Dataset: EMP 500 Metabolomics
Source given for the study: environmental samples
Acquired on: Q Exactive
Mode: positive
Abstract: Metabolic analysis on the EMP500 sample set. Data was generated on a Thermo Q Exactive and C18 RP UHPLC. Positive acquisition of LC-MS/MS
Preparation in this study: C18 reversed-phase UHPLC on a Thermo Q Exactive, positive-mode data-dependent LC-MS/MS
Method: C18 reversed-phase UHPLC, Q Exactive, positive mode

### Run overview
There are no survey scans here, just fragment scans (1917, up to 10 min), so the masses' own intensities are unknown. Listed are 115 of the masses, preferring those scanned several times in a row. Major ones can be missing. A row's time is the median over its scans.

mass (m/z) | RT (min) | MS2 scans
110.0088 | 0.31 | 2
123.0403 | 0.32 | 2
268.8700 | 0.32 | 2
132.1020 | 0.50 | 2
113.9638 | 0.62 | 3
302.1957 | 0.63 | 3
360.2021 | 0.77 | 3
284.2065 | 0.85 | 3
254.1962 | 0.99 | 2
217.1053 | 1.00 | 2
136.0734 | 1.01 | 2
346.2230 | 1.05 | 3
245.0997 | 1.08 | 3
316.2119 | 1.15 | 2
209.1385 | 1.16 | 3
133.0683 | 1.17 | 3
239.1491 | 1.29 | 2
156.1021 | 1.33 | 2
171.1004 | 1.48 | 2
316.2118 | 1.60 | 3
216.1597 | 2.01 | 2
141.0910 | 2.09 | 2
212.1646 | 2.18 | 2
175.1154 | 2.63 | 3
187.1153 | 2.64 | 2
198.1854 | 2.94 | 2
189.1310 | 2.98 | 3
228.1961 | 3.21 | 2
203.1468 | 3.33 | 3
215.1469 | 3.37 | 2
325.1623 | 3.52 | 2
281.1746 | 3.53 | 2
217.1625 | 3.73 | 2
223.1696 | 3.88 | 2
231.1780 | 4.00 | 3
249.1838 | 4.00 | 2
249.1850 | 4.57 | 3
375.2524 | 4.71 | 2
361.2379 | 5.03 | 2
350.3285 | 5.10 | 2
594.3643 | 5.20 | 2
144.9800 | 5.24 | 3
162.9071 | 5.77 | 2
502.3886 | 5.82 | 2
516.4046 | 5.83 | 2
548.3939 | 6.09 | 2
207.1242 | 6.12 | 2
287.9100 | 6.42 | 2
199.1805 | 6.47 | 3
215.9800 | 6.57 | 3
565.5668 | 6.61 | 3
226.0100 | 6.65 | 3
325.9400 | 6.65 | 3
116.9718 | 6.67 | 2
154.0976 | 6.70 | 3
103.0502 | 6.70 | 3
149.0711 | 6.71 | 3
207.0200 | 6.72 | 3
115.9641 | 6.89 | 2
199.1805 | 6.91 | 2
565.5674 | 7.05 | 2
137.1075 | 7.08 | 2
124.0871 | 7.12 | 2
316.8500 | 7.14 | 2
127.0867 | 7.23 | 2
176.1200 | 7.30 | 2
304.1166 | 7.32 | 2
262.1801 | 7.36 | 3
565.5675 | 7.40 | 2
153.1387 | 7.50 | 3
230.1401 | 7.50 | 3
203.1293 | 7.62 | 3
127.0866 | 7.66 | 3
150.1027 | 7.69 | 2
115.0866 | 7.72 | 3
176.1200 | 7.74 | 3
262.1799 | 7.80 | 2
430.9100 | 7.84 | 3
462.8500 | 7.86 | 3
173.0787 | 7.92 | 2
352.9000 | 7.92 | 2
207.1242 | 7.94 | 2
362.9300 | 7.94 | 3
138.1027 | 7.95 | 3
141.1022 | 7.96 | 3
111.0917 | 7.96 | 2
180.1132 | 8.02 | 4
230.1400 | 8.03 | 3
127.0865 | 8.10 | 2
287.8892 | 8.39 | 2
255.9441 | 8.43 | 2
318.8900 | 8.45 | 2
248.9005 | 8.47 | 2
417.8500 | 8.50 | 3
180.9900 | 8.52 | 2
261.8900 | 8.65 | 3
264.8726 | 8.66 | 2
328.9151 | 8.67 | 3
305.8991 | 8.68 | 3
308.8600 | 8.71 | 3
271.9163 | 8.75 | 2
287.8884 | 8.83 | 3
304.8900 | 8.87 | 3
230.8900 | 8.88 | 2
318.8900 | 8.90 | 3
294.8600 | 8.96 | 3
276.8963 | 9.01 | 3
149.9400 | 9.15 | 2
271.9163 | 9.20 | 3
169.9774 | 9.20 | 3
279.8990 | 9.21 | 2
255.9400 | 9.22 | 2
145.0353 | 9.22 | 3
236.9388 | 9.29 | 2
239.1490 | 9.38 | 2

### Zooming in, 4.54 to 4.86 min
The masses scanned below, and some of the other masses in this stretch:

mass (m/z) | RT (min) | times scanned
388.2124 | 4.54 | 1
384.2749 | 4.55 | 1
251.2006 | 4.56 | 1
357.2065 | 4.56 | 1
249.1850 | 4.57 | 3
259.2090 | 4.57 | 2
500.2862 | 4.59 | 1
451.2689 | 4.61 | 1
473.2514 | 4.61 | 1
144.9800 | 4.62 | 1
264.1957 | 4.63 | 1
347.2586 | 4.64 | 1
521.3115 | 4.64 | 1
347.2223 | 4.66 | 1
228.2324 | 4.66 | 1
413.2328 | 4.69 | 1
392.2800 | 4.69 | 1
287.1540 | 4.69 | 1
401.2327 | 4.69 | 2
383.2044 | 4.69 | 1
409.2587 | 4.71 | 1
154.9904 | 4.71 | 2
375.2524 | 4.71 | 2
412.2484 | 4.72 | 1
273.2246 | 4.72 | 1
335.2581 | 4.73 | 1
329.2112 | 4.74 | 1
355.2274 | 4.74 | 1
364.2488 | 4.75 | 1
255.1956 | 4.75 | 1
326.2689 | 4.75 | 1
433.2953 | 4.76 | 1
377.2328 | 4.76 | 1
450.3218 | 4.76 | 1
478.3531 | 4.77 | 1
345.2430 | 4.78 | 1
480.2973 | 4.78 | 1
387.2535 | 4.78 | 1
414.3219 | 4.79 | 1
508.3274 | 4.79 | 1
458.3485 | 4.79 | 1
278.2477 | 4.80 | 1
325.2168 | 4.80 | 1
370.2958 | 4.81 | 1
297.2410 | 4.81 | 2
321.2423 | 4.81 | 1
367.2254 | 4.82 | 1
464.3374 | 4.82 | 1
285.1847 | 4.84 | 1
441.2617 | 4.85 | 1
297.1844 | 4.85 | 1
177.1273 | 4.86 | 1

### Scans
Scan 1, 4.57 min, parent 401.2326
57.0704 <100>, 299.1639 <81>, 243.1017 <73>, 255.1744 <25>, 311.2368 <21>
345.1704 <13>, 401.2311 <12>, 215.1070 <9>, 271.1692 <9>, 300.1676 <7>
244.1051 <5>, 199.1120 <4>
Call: Ion formula C24H33O5+; adduct and structure open.
Peak assignments: m/z 57.0704 C4H9+; m/z 199.1120 C14H15O+; m/z 215.1070 C14H15O2+ (C10H18O3 lost); m/z 243.1017 C15H15O3+ (C9H18O2 lost); m/z 255.1744 C18H23O+ (C6H10O4 lost); m/z 271.1692 C18H23O2+ (C6H10O3 lost); m/z 299.1639 C19H23O3+ (C5H10O2 lost); m/z 311.2368 C22H31O+ (C2H2O4 lost); m/z 345.1704 C20H25O5+ (C4H8 lost); m/z 401.2311 C24H33O5+ (precursor)

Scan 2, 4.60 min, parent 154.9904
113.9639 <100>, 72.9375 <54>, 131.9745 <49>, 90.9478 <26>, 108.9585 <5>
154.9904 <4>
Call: Likely inorganic or metal-containing ion.

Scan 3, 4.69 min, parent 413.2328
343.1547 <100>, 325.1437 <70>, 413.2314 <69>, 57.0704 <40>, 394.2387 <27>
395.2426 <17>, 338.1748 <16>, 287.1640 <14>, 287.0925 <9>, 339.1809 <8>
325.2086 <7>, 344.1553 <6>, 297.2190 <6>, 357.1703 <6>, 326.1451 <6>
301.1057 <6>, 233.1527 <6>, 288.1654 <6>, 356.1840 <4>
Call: Ion C25H33O5+, likely [M+H]+ of C25H32O5; structure open.
Peak assignments: m/z 57.0704 C4H9+; m/z 233.1527 C15H21O2+ (C10H12O3 lost); m/z 287.0925 C16H15O5+ (C9H18 lost); m/z 287.1640 C18H23O3+ (C7H10O2 lost); m/z 301.1057 C17H17O5+ (C8H16 lost); m/z 325.1437 C20H21O4+ (C5H12O lost); m/z 343.1547 C20H23O5+ (C5H10 lost); m/z 357.1703 C21H25O5+ (C4H8 lost); m/z 413.2314 C25H33O5+ (precursor)

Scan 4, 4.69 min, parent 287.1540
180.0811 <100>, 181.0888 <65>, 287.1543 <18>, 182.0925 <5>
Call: Ion C20H19N2+, likely [M+H]+ of C20H18N2; structure open.
Peak assignments: m/z 180.0811 C13H10N+ (C7H9N lost); m/z 181.0888 C13H11N+•; m/z 287.1543 C20H19N2+ (precursor)

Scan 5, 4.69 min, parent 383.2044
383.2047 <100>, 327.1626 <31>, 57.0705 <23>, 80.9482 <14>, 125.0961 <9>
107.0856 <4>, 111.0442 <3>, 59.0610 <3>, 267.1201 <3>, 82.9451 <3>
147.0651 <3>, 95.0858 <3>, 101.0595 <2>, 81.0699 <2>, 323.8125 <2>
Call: Ion formula C18H32NaO7+; adduct and structure open. A better scan would help confirm this.

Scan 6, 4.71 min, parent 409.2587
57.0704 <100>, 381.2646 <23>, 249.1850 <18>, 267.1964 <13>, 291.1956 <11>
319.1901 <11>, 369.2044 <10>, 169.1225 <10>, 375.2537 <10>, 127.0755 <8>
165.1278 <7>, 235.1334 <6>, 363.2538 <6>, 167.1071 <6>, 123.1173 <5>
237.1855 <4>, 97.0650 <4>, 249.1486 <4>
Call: Ion formula C23H37O6+; adduct and structure open.
Peak assignments: m/z 57.0704 C4H9+; m/z 97.0650 C6H9O+; m/z 123.1173 C9H15+; m/z 127.0755 C7H11O2+; m/z 165.1278 C11H17O+; m/z 167.1071 C10H15O2+; m/z 169.1225 C10H17O2+; m/z 235.1334 C14H19O3+ (C9H18O3 lost); m/z 237.1855 C15H25O2+ (C8H12O4 lost); m/z 249.1486 C15H21O3+ (C8H16O3 lost); m/z 249.1850 C16H25O2+ (C7H12O4 lost); m/z 267.1964 C16H27O3+ (C7H10O3 lost); m/z 291.1956 C18H27O3+ (C5H10O3 lost); m/z 319.1901 C19H27O4+ (C4H10O2 lost); m/z 363.2538 C22H35O4+ (CH2O2 lost); m/z 381.2646 C22H37O5+ (CO lost)

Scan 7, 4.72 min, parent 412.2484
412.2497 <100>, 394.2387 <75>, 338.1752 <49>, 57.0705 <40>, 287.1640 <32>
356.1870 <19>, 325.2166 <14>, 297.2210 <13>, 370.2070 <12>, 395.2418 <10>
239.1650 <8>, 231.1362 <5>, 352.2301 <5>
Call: Ion C25H34NO4+, likely [M+H]+ of C25H33NO4; structure open.
Peak assignments: m/z 57.0705 C4H9+; m/z 239.1650 C14H23O3+ (C11H11NO lost); m/z 287.1640 C18H23O3+ (C7H11NO lost); m/z 297.2210 C21H29O+ (C4H5NO3 lost); m/z 325.2166 C22H29O2+ (C3H5NO2 lost); m/z 338.1752 C21H24NO3+ (C4H10O lost); m/z 356.1870 C21H26NO4+ (C4H8 lost); m/z 394.2387 C25H32NO3+ (H2O lost); m/z 412.2497 C25H34NO4+ (precursor)

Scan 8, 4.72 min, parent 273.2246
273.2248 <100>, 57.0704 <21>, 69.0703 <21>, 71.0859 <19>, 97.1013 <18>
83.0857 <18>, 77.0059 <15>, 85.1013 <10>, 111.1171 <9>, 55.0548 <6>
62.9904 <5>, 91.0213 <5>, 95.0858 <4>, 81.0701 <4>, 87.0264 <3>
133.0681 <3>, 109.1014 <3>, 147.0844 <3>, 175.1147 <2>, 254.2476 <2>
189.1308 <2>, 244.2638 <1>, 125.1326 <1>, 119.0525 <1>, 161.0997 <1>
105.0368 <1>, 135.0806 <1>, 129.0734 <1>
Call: Tentative formulas, best first: C16H33OS+, score 0.45. By mass alone: 125.1326 C9H17+, 111.1171 C8H15+, 97.1013 C7H13+, 85.1013 C6H13+, 83.0857 C6H11+, 71.0859 C5H11+, 69.0703 C5H9+, 57.0704 C4H9+, 55.0548 C4H7+.

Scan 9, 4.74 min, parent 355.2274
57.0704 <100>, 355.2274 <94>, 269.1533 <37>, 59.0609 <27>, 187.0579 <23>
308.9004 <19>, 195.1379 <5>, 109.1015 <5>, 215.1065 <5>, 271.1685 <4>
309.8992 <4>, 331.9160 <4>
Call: Ion C23H31O3+, likely [M+H]+ of C23H30O3; structure open.
Peak assignments: m/z 57.0704 C4H9+; m/z 109.1015 C8H13+; m/z 195.1379 C12H19O2+ (C11H12O lost); m/z 215.1065 C14H15O2+ (C9H16O lost); m/z 269.1533 C18H21O2+ (C5H10O lost); m/z 271.1685 C18H23O2+ (C5H8O lost); m/z 355.2274 C23H31O3+ (precursor)

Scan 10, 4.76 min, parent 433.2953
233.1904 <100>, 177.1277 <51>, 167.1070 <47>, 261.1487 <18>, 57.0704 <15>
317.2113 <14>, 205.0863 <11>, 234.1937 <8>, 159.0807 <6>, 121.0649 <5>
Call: Ion C26H41O5+, likely [M+H]+ of C26H40O5; structure open.
Peak assignments: m/z 57.0704 C4H9+; m/z 121.0649 C8H9O+; m/z 159.0807 C11H11O+; m/z 167.1070 C10H15O2+; m/z 177.1277 C12H17O+; m/z 205.0863 C12H13O3+; m/z 233.1904 C16H25O+; m/z 261.1487 C16H21O3+ (C10H20O2 lost); m/z 317.2113 C20H29O3+ (C6H12O2 lost)

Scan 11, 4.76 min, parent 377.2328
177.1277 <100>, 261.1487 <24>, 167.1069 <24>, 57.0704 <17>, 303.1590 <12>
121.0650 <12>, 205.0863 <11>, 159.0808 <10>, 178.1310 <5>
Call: Ion C22H33O5+, likely [M+H]+ of C22H32O5; structure open.
Peak assignments: m/z 57.0704 C4H9+; m/z 121.0650 C8H9O+; m/z 159.0808 C11H11O+; m/z 167.1069 C10H15O2+; m/z 177.1277 C12H17O+; m/z 205.0863 C12H13O3+ (C10H20O2 lost); m/z 261.1487 C16H21O3+ (C6H12O2 lost); m/z 303.1590 C18H23O4+ (C4H10O lost)

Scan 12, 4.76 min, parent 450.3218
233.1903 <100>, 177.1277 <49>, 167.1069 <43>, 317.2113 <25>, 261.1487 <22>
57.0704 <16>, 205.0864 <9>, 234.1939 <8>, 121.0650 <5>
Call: Comes out with scan 10, and together they fit one molecule, C26H40O5, as [M+H]+ there and [M+NH4]+ here. The ion is then C26H44NO5+.
Peak assignments: m/z 57.0704 C4H9+; m/z 121.0650 C8H9O+; m/z 167.1069 C10H15O2+; m/z 177.1277 C12H17O+; m/z 205.0864 C12H13O3+; m/z 233.1903 C16H25O+; m/z 261.1487 C16H21O3+ (C10H23NO2 lost); m/z 317.2113 C20H29O3+ (C6H15NO2 lost)

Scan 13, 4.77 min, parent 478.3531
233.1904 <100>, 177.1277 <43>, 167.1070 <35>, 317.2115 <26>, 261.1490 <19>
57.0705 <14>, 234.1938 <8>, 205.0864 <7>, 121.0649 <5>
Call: Ion C28H48NO5+, likely [M+NH4]+ of C28H44O5; structure open.
Peak assignments: m/z 57.0705 C4H9+; m/z 121.0649 C8H9O+; m/z 167.1070 C10H15O2+; m/z 177.1277 C12H17O+; m/z 205.0864 C12H13O3+; m/z 233.1904 C16H25O+; m/z 261.1490 C16H21O3+; m/z 317.2115 C20H29O3+ (C8H19NO2 lost)

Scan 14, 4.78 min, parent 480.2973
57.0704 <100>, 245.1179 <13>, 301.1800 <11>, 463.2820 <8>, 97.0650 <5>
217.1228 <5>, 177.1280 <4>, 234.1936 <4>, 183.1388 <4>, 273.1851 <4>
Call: Best ion formula, uncertain: C26H42NO7+. A better scan would help confirm this.
Peak assignments: m/z 57.0704 C4H9+; m/z 97.0650 C6H9O+; m/z 177.1280 C12H17O+; m/z 183.1388 C11H19O2+; m/z 217.1228 C14H17O2+; m/z 245.1179 C15H17O3+; m/z 273.1851 C18H25O2+; m/z 301.1800 C19H25O3+ (C7H17NO4 lost)

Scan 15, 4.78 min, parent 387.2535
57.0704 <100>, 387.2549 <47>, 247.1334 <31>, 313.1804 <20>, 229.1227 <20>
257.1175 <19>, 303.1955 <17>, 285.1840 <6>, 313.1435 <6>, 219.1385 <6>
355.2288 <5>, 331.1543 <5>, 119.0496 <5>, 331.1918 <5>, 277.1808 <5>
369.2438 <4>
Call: Ion formula C24H35O4+; adduct and structure open.
Peak assignments: m/z 57.0704 C4H9+; m/z 119.0496 C8H7O+; m/z 219.1385 C14H19O2+ (C10H16O2 lost); m/z 229.1227 C15H17O2+ (C9H18O2 lost); m/z 247.1334 C15H19O3+ (C9H16O lost); m/z 257.1175 C16H17O3+ (C8H18O lost); m/z 277.1808 C17H25O3+ (C7H10O lost); m/z 285.1840 C19H25O2+ (C5H10O2 lost); m/z 303.1955 C19H27O3+ (C5H8O lost); m/z 313.1804 C20H25O3+ (C4H10O lost); m/z 331.1918 C20H27O4+ (C4H8 lost); m/z 355.2288 C23H31O3+ (CH4O lost); m/z 369.2438 C24H33O3+ (H2O lost); m/z 387.2549 C24H35O4+ (precursor)

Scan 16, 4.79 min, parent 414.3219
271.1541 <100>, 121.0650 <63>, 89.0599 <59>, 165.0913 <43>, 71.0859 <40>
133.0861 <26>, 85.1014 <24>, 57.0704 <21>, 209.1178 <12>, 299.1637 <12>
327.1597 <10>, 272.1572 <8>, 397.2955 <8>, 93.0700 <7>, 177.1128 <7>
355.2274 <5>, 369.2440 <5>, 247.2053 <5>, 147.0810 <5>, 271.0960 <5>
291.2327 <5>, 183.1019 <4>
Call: Ion C23H44NO5+, likely [M+NH4]+ of C23H40O5; structure open.
Peak assignments: m/z 57.0704 C4H9+; m/z 71.0859 C5H11+; m/z 85.1014 C6H13+; m/z 93.0700 C7H9+; m/z 121.0650 C8H9O+; m/z 147.0810 C10H11O+; m/z 165.0913 C10H13O2+; m/z 183.1019 C10H15O3+; m/z 209.1178 C12H17O3+; m/z 271.1541 C14H23O5+ (C9H21N lost); m/z 397.2955 C23H41O5+ (NH3 lost)

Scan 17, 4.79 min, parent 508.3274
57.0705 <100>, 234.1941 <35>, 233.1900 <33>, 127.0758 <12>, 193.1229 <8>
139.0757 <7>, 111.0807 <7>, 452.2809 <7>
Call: By mass alone: 127.0758 C7H11O2+, 111.0807 C7H11O+, 57.0705 C4H9+.

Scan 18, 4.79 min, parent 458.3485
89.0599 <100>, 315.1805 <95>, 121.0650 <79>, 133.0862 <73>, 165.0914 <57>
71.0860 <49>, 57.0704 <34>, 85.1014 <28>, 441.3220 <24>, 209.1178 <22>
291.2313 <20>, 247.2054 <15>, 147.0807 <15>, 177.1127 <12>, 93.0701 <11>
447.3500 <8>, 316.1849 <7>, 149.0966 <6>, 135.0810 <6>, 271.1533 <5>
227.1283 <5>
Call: Ion C25H48NO6+, likely [M+NH4]+ of C25H44O6; structure open. Class: Benzene and substituted derivatives.
Candidates for C25H44O6 [M+NH4]+, with the chance of each: 0.28 CCCCCCC(C)(C)c1ccc(OCCOCCOCCOCCOCCO)cc1; 0.14 CCCCCCCCCc1ccc(OCCOCCOCCOCCOCCO)cc1; 0.58 other
Peak assignments: m/z 57.0704 C4H9+; m/z 71.0860 C5H11+; m/z 85.1014 C6H13+; m/z 93.0701 C7H9+; m/z 121.0650 C8H9O+; m/z 135.0810 C9H11O+; m/z 147.0807 C10H11O+; m/z 149.0966 C10H13O+; m/z 165.0914 C10H13O2+; m/z 209.1178 C12H17O3+; m/z 227.1283 C12H19O4+; m/z 247.2054 C17H27O+; m/z 271.1533 C14H23O5+ (C11H25NO lost); m/z 315.1805 C16H27O6+ (C9H21N lost); m/z 441.3220 C25H45O6+ (NH3 lost)

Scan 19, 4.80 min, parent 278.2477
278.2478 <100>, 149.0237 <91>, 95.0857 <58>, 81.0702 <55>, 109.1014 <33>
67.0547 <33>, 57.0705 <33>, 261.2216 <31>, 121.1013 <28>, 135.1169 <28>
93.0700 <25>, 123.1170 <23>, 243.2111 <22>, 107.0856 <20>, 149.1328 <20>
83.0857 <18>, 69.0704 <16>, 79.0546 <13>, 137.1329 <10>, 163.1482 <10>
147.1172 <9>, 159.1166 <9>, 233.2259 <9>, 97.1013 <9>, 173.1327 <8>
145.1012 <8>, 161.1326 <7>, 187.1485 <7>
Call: Best ion formula, uncertain: C18H32NO+.
Peak assignments: m/z 57.0705 C4H9+; m/z 67.0547 C5H7+; m/z 69.0704 C5H9+; m/z 79.0546 C6H7+ (C12H25NO lost); m/z 81.0702 C6H9+ (C12H23NO lost); m/z 83.0857 C6H11+ (C12H21NO lost); m/z 93.0700 C7H9+ (C11H23NO lost); m/z 95.0857 C7H11+ (C11H21NO lost); m/z 97.1013 C7H13+ (C11H19NO lost); m/z 107.0856 C8H11+ (C10H21NO lost); m/z 109.1014 C8H13+ (C10H19NO lost); m/z 121.1013 C9H13+ (C9H19NO lost); m/z 123.1170 C9H15+ (C9H17NO lost); m/z 135.1169 C10H15+ (C8H17NO lost); m/z 137.1329 C10H17+ (C8H15NO lost); m/z 145.1012 C11H13+; m/z 147.1172 C11H15+ (C7H17NO lost); m/z 149.1328 C11H17+ (C7H15NO lost); m/z 161.1326 C12H17+ (C6H15NO lost); m/z 163.1482 C12H19+ (C6H13NO lost); m/z 233.2259 C17H29+ (CH3NO lost); m/z 243.2111 C18H27+ (H2O + NH3 lost); m/z 261.2216 C18H29O+ (NH3 lost); m/z 278.2478 C18H32NO+ (precursor)

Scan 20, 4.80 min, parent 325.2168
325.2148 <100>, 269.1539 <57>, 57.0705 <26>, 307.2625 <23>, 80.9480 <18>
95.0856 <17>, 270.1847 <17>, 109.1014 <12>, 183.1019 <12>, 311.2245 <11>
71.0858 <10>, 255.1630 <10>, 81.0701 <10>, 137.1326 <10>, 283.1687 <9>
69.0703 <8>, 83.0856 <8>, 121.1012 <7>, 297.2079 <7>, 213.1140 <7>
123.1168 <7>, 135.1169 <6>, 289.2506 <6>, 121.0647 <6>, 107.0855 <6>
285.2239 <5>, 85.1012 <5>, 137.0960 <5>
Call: Ion C22H29O2+, likely [M+H]+ of C22H28O2; structure open.
Peak assignments: m/z 57.0705 C4H9+; m/z 69.0703 C5H9+; m/z 71.0858 C5H11+; m/z 81.0701 C6H9+; m/z 83.0856 C6H11+; m/z 85.1012 C6H13+; m/z 95.0856 C7H11+; m/z 107.0855 C8H11+; m/z 109.1014 C8H13+; m/z 121.0647 C8H9O+; m/z 121.1012 C9H13+; m/z 123.1168 C9H15+; m/z 135.1169 C10H15+ (C12H14O2 lost); m/z 137.0960 C9H13O+ (C13H16O lost); m/z 137.1326 C10H17+ (C12H12O2 lost); m/z 269.1539 C18H21O2+ (C4H8 lost); m/z 283.1687 C19H23O2+ (C3H6 lost); m/z 325.2148 C22H29O2+ (precursor)

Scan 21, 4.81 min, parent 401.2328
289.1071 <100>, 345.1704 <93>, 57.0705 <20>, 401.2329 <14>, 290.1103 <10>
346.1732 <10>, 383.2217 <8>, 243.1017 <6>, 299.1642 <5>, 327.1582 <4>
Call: Best ion formula, uncertain: C24H33O5+.
Peak assignments: m/z 57.0705 C4H9+; m/z 243.1017 C15H15O3+ (C9H18O2 lost); m/z 289.1071 C16H17O5+ (C8H16 lost); m/z 299.1642 C19H23O3+ (C5H10O2 lost); m/z 327.1582 C20H23O4+ (C4H10O lost); m/z 345.1704 C20H25O5+ (C4H8 lost); m/z 383.2217 C24H31O4+ (H2O lost); m/z 401.2329 C24H33O5+ (precursor)

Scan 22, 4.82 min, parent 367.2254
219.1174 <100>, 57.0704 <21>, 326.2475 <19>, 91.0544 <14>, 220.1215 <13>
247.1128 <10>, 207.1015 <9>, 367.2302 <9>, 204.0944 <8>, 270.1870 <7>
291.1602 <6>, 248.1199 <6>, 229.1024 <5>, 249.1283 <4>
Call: Ion formula C22H32NaO3+; adduct and structure open. This ion alone may not settle the call. Some main peaks are unassigned, so the spectrum may be mixed.

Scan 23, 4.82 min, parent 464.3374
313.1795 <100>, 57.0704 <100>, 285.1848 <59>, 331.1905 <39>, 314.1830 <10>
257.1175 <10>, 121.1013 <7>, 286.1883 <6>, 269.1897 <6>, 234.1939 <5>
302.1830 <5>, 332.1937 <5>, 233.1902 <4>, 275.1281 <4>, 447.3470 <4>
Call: Ion C27H46NO5+, likely [M+NH4]+ of C27H42O5; structure open. Some main peaks are unassigned, so the spectrum may be mixed.

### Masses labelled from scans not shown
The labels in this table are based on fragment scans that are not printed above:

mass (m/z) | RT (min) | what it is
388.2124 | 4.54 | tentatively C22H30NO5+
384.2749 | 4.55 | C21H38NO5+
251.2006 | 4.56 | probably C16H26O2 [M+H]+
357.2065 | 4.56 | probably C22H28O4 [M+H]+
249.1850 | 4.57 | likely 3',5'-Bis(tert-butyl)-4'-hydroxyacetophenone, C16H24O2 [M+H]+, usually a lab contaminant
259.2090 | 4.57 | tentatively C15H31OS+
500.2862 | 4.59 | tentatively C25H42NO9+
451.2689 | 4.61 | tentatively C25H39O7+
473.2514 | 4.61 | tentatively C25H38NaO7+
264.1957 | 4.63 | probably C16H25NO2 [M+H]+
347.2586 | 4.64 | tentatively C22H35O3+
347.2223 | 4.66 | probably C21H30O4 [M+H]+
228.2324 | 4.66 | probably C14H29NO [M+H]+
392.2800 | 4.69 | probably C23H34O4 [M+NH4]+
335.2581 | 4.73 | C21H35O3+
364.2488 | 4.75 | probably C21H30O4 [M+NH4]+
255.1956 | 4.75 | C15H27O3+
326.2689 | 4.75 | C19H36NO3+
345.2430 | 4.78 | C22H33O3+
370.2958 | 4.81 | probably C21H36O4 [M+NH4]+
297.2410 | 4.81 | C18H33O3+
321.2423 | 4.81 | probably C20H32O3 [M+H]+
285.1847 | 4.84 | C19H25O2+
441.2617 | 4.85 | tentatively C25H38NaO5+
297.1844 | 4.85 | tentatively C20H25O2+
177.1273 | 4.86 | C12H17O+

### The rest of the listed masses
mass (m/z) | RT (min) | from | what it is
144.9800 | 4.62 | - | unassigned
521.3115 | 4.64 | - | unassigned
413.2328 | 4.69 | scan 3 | probably C25H32O5 [M+H]+
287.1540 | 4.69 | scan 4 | probably C20H18N2 [M+H]+
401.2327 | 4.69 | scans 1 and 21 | C24H33O5+
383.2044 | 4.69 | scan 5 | probably C18H32NaO7+
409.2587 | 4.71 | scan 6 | C23H37O6+
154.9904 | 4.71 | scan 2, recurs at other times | probably an inorganic or metal-containing ion (perhaps background, or a peak's tail)
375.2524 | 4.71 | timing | probably [M+H]+ of the molecule that gives 392.2800 (C23H34O4)
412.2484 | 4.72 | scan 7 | probably C25H33NO4 [M+H]+
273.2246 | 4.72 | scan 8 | unassigned
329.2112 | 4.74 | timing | probably [M+H-H2O]+ of the molecule that gives 347.2223 (C21H30O4)
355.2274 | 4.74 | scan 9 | probably C23H30O3 [M+H]+
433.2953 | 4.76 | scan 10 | probably C26H40O5 [M+H]+
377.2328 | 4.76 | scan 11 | probably C22H32O5 [M+H]+
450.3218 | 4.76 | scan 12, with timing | probably [M+NH4]+ of the molecule that gives 433.2953 (C26H40O5)
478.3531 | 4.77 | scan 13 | probably C28H44O5 [M+NH4]+
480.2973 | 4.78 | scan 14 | tentatively C26H42NO7+
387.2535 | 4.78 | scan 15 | C24H35O4+
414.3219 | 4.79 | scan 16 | probably C23H40O5 [M+NH4]+
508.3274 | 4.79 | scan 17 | unassigned
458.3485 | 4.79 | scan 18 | probably C25H44O6 [M+NH4]+
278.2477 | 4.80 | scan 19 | tentatively C18H32NO+
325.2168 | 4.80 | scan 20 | probably C22H28O2 [M+H]+
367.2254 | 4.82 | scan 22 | probably C22H32NaO3+ (the spectrum may be mixed)
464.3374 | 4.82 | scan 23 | probably C27H42O5 [M+NH4]+ (the spectrum may be mixed)

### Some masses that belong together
- At 4.66 min, 2 masses probably come from one molecule, C21H30O4: 347.2223 [M+H]+ and 329.2112 [M+H-H2O]+.
- At 4.69 min, 2 masses probably come from one molecule, C23H34O4: 392.2800 [M+NH4]+ and 375.2524 [M+H]+.
- At 4.76 min, 2 masses probably come from one molecule, C26H40O5: 433.2953 [M+H]+ and 450.3218 [M+NH4]+.